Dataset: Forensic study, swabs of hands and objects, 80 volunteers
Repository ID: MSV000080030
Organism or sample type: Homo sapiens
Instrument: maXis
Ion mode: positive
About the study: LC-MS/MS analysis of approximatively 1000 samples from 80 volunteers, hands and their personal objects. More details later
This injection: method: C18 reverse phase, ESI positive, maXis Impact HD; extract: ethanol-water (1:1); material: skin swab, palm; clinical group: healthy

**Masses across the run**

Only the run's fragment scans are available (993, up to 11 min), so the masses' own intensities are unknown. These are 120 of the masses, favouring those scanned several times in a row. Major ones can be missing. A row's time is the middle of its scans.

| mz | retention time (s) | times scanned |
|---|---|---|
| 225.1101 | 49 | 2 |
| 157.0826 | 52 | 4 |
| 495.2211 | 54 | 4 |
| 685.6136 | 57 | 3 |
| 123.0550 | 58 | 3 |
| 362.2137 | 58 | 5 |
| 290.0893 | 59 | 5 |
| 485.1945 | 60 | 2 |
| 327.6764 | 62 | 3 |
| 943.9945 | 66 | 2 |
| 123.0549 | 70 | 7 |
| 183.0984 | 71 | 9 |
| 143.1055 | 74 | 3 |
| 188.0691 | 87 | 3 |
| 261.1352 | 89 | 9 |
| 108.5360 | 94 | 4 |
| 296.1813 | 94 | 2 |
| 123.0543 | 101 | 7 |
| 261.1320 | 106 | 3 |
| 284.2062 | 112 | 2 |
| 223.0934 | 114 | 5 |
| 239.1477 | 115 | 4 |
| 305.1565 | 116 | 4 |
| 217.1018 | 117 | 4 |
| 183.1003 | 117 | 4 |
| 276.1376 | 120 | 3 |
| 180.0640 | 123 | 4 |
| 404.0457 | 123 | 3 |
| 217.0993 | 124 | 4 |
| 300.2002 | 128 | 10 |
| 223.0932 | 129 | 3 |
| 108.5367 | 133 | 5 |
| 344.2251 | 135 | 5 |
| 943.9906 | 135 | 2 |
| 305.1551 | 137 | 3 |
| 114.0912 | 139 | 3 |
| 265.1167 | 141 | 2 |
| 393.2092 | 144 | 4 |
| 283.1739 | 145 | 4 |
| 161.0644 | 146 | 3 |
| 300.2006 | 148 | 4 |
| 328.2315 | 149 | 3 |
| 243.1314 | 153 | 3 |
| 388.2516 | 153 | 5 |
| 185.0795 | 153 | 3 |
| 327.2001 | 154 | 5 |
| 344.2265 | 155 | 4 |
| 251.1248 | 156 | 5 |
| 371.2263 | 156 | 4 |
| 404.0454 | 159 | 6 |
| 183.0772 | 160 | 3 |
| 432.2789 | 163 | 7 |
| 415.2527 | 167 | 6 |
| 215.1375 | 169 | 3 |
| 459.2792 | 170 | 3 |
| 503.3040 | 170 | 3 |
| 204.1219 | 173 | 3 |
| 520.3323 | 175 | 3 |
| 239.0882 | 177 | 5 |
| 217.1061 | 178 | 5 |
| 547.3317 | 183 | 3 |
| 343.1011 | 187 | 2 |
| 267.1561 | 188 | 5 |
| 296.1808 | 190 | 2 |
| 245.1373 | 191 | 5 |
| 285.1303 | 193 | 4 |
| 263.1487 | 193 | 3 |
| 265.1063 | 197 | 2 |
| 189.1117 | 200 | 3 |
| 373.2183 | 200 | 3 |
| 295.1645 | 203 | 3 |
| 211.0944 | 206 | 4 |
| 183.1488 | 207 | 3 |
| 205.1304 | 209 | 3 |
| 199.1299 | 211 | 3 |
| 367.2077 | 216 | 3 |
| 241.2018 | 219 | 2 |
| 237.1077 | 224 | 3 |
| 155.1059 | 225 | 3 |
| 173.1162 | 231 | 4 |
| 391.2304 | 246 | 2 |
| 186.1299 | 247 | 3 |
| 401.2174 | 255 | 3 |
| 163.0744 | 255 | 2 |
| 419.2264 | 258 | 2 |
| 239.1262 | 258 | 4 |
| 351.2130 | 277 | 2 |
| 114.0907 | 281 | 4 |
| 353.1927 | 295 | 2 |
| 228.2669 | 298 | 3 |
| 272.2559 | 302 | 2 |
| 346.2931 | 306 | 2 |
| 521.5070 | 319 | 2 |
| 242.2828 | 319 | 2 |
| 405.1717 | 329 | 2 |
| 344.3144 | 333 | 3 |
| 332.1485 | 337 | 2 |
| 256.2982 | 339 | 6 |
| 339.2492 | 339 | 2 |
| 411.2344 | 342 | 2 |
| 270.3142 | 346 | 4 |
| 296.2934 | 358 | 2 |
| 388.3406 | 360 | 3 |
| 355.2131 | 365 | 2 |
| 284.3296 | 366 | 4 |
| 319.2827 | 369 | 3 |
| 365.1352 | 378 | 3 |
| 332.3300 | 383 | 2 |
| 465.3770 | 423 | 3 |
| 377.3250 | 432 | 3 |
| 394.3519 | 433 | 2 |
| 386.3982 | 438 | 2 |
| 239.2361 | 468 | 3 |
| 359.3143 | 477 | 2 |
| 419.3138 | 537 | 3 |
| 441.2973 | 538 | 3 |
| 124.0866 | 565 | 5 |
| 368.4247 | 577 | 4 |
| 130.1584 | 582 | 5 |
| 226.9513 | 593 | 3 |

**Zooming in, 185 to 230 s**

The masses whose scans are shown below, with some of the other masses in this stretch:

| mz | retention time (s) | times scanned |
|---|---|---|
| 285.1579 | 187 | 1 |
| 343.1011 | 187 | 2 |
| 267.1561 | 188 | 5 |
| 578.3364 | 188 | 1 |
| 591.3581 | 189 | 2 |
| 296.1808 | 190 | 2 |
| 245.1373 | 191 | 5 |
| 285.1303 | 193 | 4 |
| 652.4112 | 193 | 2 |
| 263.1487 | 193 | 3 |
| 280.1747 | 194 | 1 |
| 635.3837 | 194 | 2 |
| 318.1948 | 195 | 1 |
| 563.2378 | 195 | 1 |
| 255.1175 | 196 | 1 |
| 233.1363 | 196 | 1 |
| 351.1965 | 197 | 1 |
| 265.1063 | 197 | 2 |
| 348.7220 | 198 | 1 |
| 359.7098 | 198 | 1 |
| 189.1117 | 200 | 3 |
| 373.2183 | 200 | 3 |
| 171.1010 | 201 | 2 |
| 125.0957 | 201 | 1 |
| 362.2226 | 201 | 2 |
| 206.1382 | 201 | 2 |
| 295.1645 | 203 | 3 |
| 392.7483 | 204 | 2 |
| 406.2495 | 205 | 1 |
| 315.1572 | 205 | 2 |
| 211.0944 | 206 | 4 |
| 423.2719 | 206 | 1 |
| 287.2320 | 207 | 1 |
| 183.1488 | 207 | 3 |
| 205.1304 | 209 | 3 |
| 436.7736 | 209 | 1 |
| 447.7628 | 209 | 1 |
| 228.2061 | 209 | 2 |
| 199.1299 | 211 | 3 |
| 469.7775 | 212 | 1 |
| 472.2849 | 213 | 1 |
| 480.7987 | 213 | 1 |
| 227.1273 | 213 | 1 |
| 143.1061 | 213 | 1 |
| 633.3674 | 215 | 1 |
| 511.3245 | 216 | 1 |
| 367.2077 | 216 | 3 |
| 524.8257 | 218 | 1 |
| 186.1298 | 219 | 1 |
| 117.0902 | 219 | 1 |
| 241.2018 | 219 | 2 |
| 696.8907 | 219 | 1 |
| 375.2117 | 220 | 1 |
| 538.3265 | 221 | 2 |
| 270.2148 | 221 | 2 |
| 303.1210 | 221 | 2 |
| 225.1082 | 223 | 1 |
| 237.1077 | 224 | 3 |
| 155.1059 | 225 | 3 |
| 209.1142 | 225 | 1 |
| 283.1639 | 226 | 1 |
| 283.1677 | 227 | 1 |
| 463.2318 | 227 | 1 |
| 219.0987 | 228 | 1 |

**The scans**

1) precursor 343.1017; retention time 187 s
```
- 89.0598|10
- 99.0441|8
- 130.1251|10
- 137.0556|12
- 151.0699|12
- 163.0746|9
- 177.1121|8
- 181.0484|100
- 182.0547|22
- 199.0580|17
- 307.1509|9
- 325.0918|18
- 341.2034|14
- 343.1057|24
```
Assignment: Tentative composition C15H19O9+. Estimated probability 0.83.
Fragment ions: m/z 325.0918 C15H17O8+ loss of H2O; m/z 181.0484 C9H9O4+; m/z 163.0746 C10H11O2+; m/z 99.0441 C5H7O2+; m/z 89.0598 C4H9O2+

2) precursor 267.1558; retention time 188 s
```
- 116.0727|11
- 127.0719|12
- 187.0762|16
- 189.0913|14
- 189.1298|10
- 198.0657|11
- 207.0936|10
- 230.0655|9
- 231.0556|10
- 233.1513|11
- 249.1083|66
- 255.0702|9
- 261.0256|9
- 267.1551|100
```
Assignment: Tentative composition C13H24NaO4+. This ion alone may not settle the call. Some main peaks are unassigned, so the spectrum may be mixed.

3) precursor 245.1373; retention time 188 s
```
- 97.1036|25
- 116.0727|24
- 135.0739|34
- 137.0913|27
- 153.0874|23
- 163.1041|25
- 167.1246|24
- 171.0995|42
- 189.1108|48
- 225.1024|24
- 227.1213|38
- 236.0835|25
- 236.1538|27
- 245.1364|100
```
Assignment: Tentative composition C12H21O5+. Some main peaks are unassigned, so the spectrum may be mixed.

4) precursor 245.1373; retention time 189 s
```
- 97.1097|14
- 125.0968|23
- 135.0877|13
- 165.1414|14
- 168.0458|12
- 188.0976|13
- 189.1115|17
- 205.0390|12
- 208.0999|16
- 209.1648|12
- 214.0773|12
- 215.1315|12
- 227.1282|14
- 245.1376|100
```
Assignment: Tentative composition C12H21O5+. Some main peaks are unassigned, so the spectrum may be mixed.

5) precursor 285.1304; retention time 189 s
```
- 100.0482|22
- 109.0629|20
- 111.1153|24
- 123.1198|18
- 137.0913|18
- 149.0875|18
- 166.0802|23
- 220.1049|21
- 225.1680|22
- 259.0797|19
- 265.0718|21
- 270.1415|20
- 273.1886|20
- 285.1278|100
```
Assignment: Tentative composition C12H22NaO6+. This ion alone may not settle the call. Some main peaks are unassigned, so the spectrum may be mixed.

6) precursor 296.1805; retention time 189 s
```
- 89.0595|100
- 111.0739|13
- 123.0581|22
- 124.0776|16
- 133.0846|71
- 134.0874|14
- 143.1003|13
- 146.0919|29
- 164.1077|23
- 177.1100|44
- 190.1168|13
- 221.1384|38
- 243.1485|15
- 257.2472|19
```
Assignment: Fragments with one fitting formula: 164.1077 C10H14NO+, 89.0595 C4H9O2+. Commonly read as 89.0595 (polyethylene glycol unit), though other structures fit.

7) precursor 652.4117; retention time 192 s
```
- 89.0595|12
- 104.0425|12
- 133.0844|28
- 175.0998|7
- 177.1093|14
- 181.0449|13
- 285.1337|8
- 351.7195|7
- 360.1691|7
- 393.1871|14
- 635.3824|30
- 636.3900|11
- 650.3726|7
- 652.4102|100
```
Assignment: Losses from the precursor: NH3 to 635.3824. Fragments with one fitting formula: 89.0595 C4H9O2+. Commonly read as 89.0595 (polyethylene glycol unit), though other structures fit.

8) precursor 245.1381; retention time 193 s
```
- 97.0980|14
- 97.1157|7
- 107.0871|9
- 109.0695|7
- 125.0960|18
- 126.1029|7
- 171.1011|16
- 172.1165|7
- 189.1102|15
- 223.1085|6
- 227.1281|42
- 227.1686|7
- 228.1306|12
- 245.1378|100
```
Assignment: Tentative composition C12H21O5+.

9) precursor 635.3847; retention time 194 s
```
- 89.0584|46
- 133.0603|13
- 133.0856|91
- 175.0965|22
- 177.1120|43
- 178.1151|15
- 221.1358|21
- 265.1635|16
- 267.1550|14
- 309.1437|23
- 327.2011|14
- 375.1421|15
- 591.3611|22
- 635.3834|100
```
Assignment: Likely HO-PEG14-OH, OCCOCCOCCOCCOCCOCCOCCOCCOCCOCCOCCOCCOCCOCCO (C28H58O15, [M+H]+). A better scan would help confirm this. Estimated probability 0.74.
Fragment ions: m/z 635.3834 C28H59O15+ (precursor); m/z 591.3611 C26H55O14+ loss of C2H4O; m/z 327.2011 C14H31O8+ from *OCCOCCOCCOCCOCCOCCOCCO; m/z 265.1635 C12H25O6+ from *CCOCCOCCOCCOCCOCCO; m/z 177.1120 C8H17O4+ from *CCOCCOCCOCCO; m/z 175.0965 C8H15O4+; m/z 133.0856 C6H13O3+ from *CCOCCOCCO; m/z 89.0584 C4H9O2+ from *CCOCCO
Ranked candidates for C28H58O15 [M+H]+: HO-PEG14-OH, OCCOCCOCCOCCOCCOCCOCCOCCOCCOCCOCCOCCOCCOCCO 74%; not listed 26%

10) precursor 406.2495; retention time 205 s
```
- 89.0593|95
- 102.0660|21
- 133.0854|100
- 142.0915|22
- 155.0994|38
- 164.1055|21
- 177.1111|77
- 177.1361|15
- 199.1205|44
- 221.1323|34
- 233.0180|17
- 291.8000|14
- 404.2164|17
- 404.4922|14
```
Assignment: Fragments with one fitting formula: 89.0593 C4H9O2+. Commonly read as 89.0593 (polyethylene glycol unit), though other structures fit.

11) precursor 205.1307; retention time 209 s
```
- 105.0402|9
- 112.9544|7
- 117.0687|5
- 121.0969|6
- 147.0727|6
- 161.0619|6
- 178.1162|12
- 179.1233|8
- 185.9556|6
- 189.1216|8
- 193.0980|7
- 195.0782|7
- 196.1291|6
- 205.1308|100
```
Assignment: The ion is C10H18N2NaO+. This ion alone may not settle the call.

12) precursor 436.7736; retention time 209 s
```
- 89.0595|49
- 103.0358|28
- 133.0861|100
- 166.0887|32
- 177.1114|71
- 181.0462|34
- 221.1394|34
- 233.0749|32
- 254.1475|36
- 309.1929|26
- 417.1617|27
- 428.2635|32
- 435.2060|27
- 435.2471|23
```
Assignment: Fragments with one fitting formula: 133.0861 C6H13O3+, 89.0595 C4H9O2+. Commonly read as 133.0861 (polyethylene glycol unit), 89.0595 (polyethylene glycol unit), though other structures fit.

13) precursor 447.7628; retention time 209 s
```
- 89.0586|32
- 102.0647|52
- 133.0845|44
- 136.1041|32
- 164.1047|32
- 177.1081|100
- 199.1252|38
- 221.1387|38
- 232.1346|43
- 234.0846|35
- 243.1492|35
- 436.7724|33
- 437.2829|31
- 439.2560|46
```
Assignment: Fragments with one fitting formula: 89.0586 C4H9O2+. Commonly read as 89.0586 (polyethylene glycol unit), though other structures fit.

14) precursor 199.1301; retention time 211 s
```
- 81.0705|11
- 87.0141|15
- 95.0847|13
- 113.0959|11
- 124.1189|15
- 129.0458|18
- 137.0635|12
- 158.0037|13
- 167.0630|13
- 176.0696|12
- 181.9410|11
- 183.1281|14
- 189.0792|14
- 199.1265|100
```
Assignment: Fragments with one fitting formula: 95.0847 C7H11+.

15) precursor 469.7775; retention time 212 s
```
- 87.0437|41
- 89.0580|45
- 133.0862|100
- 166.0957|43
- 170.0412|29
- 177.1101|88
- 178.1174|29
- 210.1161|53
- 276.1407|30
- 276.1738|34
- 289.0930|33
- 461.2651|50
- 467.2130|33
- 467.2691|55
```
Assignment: Fragments with one fitting formula: 133.0862 C6H13O3+, 87.0437 C4H7O2+. Commonly read as 133.0862 (polyethylene glycol unit), though other structures fit.

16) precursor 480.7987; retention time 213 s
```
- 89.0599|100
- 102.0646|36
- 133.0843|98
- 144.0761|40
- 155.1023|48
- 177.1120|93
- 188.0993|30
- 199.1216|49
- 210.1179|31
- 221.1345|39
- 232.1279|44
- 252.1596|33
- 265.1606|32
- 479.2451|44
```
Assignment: Fragments with one fitting formula: 89.0599 C4H9O2+. Commonly read as 89.0599 (polyethylene glycol unit), though other structures fit.

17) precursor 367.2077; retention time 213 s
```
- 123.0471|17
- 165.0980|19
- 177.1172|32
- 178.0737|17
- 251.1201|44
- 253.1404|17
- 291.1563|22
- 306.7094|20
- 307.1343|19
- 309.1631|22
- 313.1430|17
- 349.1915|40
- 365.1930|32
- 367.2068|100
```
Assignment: Tentative composition C18H32NaO6+. This spectrum alone may not be enough to confirm it. Some main peaks are unassigned, so the spectrum may be mixed.

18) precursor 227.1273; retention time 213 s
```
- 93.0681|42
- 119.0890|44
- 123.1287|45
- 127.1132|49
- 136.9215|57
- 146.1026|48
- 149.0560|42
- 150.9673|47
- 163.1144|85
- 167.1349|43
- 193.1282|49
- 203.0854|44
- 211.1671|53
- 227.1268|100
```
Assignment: Tentative composition C12H19O4+. A better scan would help confirm this. Some main peaks are unassigned, so the spectrum may be mixed.

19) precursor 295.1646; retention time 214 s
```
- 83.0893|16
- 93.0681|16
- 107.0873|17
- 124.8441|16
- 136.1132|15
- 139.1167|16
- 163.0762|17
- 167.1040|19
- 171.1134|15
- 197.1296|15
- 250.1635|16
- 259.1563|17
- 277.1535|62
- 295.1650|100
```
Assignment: Tentative composition C15H23N2O4+. Some main peaks are unassigned, so the spectrum may be mixed.

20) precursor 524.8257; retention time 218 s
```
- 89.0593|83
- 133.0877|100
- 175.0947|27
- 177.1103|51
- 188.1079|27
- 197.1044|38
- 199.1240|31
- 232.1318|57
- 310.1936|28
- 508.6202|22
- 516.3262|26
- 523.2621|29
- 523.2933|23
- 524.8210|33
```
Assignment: Fragments with one fitting formula: 89.0593 C4H9O2+. Commonly read as 89.0593 (polyethylene glycol unit), though other structures fit.

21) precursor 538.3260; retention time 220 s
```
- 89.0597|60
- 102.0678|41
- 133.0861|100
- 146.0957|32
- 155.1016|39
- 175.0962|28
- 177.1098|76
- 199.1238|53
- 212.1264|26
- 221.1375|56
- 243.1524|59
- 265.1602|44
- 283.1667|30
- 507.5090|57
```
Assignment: Fragments with one fitting formula: 146.0957 C10H12N+, 133.0861 C6H13O3+, 89.0597 C4H9O2+. Commonly read as 133.0861 (polyethylene glycol unit), 89.0597 (polyethylene glycol unit), though other structures fit.

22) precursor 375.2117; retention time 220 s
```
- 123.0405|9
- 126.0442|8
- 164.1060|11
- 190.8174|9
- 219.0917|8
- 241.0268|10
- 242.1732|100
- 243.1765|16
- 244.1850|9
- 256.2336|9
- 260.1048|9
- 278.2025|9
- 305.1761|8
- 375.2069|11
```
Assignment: Tentative composition C17H31N2O7+. Estimated probability 0.60.
Fragment ions: m/z 242.1732 C13H24NO3+; m/z 164.1060 C10H14NO+; m/z 123.0405 C2H7N2O4+
Ranked candidates for C17H30N2O7 [M+H]+: CCCCCCCCC(=O)N(CCN(CC(=O)O)CC(=O)O)CC(=O)O 11%; CC(C)CCCCCC(=O)N(CCN(CC(=O)O)CC(=O)O)CC(=O)O 9%; not listed 80%

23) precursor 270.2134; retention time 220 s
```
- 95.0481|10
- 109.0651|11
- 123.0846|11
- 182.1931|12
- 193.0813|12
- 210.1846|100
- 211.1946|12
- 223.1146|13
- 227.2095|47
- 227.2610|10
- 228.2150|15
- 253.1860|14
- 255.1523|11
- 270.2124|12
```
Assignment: Losses from the precursor: NH3 to 253.1860.

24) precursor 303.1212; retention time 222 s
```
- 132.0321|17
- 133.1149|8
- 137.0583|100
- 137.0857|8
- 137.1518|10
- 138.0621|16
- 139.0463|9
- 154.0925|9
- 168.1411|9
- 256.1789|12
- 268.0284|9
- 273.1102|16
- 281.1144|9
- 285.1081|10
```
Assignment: Tentative composition C17H19O5+. Estimated probability 0.84.
Fragment ions: m/z 273.1102 C16H17O4+ loss of CH2O; m/z 137.0583 C8H9O2+
Ranked candidates for C17H18O5 [M+H]+: COc1ccc(CCC(=O)c2c(O)cc(C)cc2O)cc1O 10%; 1,3-bis(4-hydroxy-3-methoxyphenyl)propan-2-one, COc1cc(CC(=O)Cc2ccc(O)c(OC)c2)ccc1O 4%; not listed 86%

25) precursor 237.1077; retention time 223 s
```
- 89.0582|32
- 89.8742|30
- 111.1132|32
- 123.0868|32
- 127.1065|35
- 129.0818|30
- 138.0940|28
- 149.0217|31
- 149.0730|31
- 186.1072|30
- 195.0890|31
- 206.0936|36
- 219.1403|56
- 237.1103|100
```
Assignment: Tentative composition C11H18NaO4+. This ion alone may not settle the call. Some main peaks are unassigned, so the spectrum may be mixed.

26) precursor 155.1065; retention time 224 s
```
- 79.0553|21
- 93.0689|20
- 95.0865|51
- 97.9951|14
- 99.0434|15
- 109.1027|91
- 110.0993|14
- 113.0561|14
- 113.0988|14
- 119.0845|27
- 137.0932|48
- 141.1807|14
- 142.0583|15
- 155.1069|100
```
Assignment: Ion C9H15O2+, likely [M+H]+ of C9H14O2; structure open.

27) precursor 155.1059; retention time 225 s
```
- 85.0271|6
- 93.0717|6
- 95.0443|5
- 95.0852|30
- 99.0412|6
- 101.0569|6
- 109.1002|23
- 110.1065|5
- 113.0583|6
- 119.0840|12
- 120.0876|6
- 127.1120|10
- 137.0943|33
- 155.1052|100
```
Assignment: The ion is C9H15O2+. A better scan would help confirm this.

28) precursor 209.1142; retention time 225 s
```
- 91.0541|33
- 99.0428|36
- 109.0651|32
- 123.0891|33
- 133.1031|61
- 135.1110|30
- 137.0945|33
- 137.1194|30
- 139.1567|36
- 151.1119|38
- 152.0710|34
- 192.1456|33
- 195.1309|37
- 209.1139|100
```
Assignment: No annotation.

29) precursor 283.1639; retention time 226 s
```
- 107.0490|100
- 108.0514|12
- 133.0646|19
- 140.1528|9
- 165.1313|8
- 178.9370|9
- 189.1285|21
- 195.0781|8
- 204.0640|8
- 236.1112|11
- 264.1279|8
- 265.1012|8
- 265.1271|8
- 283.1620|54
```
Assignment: Formula candidates: C14H23N2O4+ 0.11.

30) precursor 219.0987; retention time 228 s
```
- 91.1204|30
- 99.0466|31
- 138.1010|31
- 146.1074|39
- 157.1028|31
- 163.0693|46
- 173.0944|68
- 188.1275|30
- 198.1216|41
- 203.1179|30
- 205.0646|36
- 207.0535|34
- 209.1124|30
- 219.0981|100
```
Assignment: Losses from the precursor: CH2O2 to 173.0944.

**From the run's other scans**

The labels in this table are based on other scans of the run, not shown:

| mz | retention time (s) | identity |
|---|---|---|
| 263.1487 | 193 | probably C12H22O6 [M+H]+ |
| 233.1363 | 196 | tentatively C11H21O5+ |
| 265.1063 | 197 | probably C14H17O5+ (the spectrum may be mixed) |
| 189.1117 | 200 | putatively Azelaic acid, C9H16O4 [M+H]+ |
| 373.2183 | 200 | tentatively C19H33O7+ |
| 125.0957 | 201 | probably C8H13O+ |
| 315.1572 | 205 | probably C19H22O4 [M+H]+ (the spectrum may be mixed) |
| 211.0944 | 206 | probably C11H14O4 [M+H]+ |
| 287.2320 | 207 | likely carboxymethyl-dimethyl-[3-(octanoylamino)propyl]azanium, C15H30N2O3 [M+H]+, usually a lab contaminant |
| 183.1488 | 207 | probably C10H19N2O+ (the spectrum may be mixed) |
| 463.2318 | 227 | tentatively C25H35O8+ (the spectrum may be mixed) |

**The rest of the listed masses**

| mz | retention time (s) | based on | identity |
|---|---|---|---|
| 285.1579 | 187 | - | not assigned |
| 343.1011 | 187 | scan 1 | tentatively C15H19O9+ |
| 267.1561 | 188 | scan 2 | tentatively C13H24NaO4+ (the spectrum may be mixed) |
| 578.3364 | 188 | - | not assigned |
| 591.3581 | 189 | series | probably an ethoxylated polymer, in a series with steps of C2H4O |
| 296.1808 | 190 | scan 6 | not assigned |
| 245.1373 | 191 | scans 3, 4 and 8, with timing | probably [M+H-H2O]+ of the molecule that gives 263.1487 (C12H22O6) |
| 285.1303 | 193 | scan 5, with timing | probably [M+Na]+ of the molecule that gives 263.1487 (C12H22O6) |
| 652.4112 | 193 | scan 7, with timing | probably [M+NH4]+ of the molecule that gives 635.3837 (likely HO-PEG14-OH), usually a lab contaminant |
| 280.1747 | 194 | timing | probably [M+NH4]+ of the molecule that gives 263.1487 (C12H22O6) |
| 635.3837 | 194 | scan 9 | likely HO-PEG14-OH, C28H58O15 [M+H]+, usually a lab contaminant |
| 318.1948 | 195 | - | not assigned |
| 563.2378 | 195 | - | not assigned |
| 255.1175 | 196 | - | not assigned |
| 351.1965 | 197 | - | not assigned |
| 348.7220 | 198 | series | probably an ethoxylated polymer, in a series with steps of C2H4O |
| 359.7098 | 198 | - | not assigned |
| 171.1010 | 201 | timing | probably [M+H-H2O]+ of the molecule that gives 189.1117 (putatively Azelaic acid) |
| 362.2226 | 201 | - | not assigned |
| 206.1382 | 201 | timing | probably [M+NH4]+ of the molecule that gives 189.1117 (putatively Azelaic acid) |
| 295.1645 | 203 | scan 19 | tentatively C15H23N2O4+ (the spectrum may be mixed) |
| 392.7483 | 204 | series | probably an ethoxylated polymer, in a series with steps of C2H4O |
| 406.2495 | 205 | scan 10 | not assigned |
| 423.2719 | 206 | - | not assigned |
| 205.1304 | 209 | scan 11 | probably C10H18N2NaO+ |
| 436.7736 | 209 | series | probably an ethoxylated polymer, in a series with steps of C2H4O |
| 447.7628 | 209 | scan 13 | not assigned |
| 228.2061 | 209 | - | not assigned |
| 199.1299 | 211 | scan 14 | not assigned |
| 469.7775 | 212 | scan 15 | not assigned |
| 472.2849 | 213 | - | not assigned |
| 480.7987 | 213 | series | probably an ethoxylated polymer, in a series with steps of C2H4O |
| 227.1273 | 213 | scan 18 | tentatively C12H19O4+ (the spectrum may be mixed) |
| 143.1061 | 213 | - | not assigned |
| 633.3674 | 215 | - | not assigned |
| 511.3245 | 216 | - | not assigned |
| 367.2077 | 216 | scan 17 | tentatively C18H32NaO6+ (the spectrum may be mixed) |
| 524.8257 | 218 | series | probably an ethoxylated polymer, in a series with steps of C2H4O |
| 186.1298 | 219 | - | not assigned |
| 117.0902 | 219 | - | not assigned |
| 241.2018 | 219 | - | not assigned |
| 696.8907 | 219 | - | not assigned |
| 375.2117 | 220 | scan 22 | tentatively C17H31N2O7+ |
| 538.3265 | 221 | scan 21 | not assigned |
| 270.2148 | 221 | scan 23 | not assigned |
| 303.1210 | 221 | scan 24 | tentatively C17H19O5+ |
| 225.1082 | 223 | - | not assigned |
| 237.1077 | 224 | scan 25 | tentatively C11H18NaO4+ (the spectrum may be mixed) |
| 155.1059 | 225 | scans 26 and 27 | probably C9H14O2 [M+H]+ |
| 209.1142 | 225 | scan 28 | not assigned |
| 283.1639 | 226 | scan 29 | not assigned |
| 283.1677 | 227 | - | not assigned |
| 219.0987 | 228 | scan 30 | not assigned |

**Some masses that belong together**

- At 193 s, 4 masses probably come from one molecule, C12H22O6: 263.1487 [M+H]+, 285.1303 [M+Na]+, 280.1747 [M+NH4]+ and 245.1373 [M+H-H2O]+.
- At 194 s, 2 masses probably come from one molecule, likely HO-PEG14-OH (C28H58O15), usually a lab contaminant: 635.3837 [M+H]+ and 652.4112 [M+NH4]+.
- At 200 s, 3 masses probably come from one molecule, putatively Azelaic acid (C9H16O4): 189.1117 [M+H]+, 206.1382 [M+NH4]+ and 171.1010 [M+H-H2O]+.